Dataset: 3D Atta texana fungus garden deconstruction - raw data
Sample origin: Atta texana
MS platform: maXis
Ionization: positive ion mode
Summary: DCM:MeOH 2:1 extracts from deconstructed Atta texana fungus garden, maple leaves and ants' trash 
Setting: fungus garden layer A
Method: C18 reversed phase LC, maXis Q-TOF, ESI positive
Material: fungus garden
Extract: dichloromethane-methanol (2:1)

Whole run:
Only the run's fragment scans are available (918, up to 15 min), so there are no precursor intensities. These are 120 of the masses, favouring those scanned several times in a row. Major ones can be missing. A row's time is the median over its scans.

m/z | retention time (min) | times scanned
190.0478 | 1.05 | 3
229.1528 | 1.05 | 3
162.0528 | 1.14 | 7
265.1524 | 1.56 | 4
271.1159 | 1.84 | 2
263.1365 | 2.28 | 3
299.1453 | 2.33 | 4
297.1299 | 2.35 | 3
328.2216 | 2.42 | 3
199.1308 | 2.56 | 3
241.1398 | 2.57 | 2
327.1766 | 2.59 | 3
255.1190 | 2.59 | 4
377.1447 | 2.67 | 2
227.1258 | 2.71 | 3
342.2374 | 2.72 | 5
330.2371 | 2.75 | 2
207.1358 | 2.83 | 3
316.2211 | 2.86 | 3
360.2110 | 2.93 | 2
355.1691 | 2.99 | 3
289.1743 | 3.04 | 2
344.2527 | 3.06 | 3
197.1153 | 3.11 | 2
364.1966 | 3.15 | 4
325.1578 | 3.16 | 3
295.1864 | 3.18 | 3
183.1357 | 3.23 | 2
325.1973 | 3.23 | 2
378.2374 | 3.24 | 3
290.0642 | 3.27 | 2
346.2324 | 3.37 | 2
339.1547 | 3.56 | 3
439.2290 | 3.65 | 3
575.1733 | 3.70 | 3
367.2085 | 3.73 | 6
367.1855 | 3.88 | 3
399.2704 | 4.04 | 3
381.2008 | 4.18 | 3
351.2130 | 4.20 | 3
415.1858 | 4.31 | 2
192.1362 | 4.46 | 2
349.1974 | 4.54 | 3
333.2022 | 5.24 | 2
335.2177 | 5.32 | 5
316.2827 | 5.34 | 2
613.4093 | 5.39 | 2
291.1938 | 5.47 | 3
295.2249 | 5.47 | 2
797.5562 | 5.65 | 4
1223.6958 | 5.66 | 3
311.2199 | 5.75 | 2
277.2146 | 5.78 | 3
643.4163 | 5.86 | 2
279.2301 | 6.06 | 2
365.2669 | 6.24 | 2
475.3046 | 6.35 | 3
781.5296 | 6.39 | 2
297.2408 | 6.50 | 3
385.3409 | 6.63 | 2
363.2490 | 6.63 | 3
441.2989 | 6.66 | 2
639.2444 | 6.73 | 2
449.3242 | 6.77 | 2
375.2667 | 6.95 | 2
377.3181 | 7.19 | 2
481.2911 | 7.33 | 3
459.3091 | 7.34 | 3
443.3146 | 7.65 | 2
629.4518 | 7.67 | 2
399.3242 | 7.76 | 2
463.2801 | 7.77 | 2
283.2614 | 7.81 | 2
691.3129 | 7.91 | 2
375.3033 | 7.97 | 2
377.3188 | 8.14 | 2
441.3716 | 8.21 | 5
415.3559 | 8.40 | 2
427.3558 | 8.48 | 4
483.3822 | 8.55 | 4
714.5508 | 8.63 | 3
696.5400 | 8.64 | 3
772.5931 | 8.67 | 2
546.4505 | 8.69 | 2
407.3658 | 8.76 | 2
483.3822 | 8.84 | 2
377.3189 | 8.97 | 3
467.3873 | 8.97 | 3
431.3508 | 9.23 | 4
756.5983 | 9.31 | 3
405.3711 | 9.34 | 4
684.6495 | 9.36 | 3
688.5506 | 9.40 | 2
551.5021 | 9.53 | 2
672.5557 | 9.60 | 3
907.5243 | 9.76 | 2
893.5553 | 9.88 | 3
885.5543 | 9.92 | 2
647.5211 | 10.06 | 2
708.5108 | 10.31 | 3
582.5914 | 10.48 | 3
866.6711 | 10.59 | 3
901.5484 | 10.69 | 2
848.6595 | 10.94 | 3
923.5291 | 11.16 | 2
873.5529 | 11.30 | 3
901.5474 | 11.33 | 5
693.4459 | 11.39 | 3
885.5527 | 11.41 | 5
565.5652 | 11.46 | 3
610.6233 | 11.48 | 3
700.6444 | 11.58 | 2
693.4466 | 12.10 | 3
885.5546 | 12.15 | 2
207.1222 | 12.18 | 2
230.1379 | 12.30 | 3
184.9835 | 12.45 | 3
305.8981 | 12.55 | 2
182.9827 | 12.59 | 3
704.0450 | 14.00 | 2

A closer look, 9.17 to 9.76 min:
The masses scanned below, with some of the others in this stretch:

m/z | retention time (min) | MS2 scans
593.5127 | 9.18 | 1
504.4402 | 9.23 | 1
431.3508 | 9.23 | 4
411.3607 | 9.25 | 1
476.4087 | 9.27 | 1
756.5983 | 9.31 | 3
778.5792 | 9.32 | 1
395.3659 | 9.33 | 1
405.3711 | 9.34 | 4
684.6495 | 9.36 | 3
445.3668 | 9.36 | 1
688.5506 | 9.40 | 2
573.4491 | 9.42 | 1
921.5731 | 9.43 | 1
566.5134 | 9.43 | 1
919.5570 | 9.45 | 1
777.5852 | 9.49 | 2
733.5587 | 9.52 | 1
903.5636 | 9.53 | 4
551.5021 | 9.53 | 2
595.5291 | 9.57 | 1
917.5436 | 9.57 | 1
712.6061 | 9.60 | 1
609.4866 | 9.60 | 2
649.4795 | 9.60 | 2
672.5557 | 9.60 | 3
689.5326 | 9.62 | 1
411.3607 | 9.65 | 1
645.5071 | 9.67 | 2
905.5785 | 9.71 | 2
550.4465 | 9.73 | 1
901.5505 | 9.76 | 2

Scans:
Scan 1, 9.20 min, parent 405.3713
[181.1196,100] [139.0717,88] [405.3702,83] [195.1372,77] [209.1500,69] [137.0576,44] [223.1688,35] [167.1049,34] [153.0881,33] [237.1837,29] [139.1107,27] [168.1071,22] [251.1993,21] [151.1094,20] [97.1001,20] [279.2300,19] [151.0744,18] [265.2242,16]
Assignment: Tentative composition C27H49O2+. A better scan would help confirm this. Much of the strong signal is not assigned to this ion.

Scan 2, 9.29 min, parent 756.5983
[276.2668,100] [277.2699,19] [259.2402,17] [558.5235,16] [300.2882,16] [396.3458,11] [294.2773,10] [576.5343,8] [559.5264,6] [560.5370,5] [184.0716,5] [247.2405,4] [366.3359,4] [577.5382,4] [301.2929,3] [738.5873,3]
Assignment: Tentative composition C43H82NO9+. A better scan would help confirm this.

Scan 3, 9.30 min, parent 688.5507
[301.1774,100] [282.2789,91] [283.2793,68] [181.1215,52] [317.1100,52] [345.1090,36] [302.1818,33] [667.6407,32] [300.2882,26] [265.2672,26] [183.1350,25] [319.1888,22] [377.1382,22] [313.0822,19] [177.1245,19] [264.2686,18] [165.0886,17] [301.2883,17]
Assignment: No annotation.

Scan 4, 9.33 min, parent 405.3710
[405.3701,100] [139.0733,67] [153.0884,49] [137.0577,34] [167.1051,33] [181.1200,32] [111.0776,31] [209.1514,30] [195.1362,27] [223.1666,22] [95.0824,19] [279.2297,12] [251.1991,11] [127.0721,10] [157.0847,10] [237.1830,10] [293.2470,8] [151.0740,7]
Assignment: Tentative composition C27H49O2+. A better scan would help confirm this. Much of the strong signal is not assigned to this ion.

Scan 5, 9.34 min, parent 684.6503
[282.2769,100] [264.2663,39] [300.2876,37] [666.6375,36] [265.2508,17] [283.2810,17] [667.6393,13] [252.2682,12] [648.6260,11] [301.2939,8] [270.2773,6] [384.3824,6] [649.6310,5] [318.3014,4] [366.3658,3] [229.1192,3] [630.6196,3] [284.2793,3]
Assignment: Ion formula C42H86NO5+; adduct and structure open. A better scan would help confirm this.

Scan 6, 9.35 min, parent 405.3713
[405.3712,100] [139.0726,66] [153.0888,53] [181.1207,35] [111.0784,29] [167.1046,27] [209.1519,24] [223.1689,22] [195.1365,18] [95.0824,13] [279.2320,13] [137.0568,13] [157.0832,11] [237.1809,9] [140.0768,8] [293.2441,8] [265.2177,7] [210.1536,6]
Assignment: Tentative composition C27H49O2+. A better scan would help confirm this. Much of the strong signal is not assigned to this ion.

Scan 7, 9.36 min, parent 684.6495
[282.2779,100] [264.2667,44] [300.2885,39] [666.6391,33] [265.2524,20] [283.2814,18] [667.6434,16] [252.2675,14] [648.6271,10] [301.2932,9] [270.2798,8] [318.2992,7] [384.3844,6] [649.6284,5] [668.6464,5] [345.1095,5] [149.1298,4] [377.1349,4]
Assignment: Tentatively the lipid Cer 42:0;O4 (C42H85NO5, [M+H]+). Estimated probability 0.53.
Fragment ions:
- 252.2675 = C17H34N+
- 265.2524 = C18H33O+
- 270.2798 = C17H36NO+
- 282.2779 = C18H36NO+
- 300.2885 = C18H38NO2+
- 318.2992 = C18H40NO3+
- 384.3844 = C24H50NO2+
- 648.6271 = C42H82NO3+ loss of 2 H2O
- 666.6391 = C42H84NO4+ loss of H2O

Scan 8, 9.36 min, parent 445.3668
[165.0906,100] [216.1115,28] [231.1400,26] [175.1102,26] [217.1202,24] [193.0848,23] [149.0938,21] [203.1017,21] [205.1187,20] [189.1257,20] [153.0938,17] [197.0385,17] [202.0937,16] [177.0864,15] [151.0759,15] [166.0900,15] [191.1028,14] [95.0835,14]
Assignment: Tentative composition C29H49O3+.

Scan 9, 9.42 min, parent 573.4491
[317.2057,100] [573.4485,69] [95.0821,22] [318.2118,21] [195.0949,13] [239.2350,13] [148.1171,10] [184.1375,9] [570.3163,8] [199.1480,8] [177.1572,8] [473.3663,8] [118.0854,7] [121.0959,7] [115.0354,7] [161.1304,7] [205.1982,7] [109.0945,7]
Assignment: Low-mass fragments fit 118.0854 C5H12NO2+.

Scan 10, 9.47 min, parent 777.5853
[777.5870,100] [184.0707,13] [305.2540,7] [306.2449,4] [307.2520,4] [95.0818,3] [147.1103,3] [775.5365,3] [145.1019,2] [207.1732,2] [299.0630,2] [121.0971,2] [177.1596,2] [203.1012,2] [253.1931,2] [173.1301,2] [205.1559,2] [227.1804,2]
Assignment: Low-mass fragments fit 145.1019 C11H13+, 121.0971 C4H13N2O2+.

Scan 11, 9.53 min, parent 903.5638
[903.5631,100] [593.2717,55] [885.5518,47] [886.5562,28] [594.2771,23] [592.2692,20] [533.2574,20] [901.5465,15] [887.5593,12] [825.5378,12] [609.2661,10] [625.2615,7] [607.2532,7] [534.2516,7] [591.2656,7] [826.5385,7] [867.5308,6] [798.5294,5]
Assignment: C55H75N4O7+; most likely C55H74N4O7 as [M+H]+. No structure assigned.

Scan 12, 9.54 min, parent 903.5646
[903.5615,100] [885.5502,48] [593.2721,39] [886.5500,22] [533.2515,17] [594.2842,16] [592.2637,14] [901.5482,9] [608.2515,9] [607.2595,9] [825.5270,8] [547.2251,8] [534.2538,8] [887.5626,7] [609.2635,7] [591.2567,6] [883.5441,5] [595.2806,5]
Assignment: C55H75N4O7+; most likely C55H74N4O7 as [M+H]+. No structure assigned.

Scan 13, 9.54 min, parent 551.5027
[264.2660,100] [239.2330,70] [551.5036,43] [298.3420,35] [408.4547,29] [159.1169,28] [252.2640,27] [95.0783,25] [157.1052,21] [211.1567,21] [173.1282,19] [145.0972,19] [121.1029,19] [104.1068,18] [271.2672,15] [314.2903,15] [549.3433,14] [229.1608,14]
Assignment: Low-mass fragments fit 159.1169 C12H15+, 145.0972 C6H13N2O2+, 104.1068 C5H14NO+. Commonly read as 104.1068 (choline), though other structures fit.

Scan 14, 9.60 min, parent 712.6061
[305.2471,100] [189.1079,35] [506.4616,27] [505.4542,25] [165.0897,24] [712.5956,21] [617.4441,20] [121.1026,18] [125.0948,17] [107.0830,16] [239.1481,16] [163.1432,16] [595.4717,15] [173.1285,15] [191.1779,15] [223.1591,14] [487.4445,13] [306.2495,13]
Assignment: Low-mass fragments fit 173.1285 C8H17N2O2+, 163.1432 C7H19N2O2+.

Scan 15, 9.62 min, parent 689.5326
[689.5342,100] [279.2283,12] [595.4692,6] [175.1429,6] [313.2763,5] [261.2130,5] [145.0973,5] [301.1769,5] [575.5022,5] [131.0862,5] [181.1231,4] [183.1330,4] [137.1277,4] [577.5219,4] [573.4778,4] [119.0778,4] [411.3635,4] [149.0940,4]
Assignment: Low-mass fragments fit 145.0973 C6H13N2O2+, 131.0862 C10H11+.

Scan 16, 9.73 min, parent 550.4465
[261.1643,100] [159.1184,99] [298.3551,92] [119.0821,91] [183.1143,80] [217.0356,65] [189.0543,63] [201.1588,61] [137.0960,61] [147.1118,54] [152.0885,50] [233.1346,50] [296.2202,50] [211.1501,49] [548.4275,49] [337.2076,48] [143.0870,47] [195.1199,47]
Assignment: Tentative composition C33H60NO5+.

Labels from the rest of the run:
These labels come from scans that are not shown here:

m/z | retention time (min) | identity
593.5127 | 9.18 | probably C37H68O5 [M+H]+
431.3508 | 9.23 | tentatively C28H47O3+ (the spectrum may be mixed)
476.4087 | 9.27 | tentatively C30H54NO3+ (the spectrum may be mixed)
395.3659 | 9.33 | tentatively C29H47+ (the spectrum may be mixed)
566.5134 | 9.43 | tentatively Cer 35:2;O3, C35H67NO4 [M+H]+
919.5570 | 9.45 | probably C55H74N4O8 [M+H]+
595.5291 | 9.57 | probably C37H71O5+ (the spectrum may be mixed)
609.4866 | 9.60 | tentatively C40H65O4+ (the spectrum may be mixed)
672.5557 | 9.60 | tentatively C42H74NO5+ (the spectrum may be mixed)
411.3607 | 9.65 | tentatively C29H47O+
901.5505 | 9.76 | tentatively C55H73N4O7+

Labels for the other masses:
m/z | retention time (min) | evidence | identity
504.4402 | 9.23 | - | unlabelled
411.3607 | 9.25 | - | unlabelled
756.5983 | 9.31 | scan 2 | tentatively C43H82NO9+
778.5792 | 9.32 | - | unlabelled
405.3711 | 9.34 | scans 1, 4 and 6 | tentatively C27H49O2+ (the spectrum may be mixed)
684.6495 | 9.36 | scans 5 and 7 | tentatively Cer 42:0;O4, C42H85NO5 [M+H]+
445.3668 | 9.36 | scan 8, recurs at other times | tentatively C29H49O3+ (perhaps background, or a peak's tail)
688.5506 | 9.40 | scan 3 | unlabelled
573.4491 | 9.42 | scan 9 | unlabelled
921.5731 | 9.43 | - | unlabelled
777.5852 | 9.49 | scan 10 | unlabelled
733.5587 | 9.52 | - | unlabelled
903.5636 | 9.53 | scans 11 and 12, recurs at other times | probably C55H74N4O7 [M+H]+ (perhaps background, or a peak's tail)
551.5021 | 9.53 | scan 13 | unlabelled
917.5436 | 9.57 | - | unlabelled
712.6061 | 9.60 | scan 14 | unlabelled
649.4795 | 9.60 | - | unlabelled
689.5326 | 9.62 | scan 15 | unlabelled
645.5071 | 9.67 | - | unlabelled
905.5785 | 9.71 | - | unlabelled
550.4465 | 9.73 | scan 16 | tentatively C33H60NO5+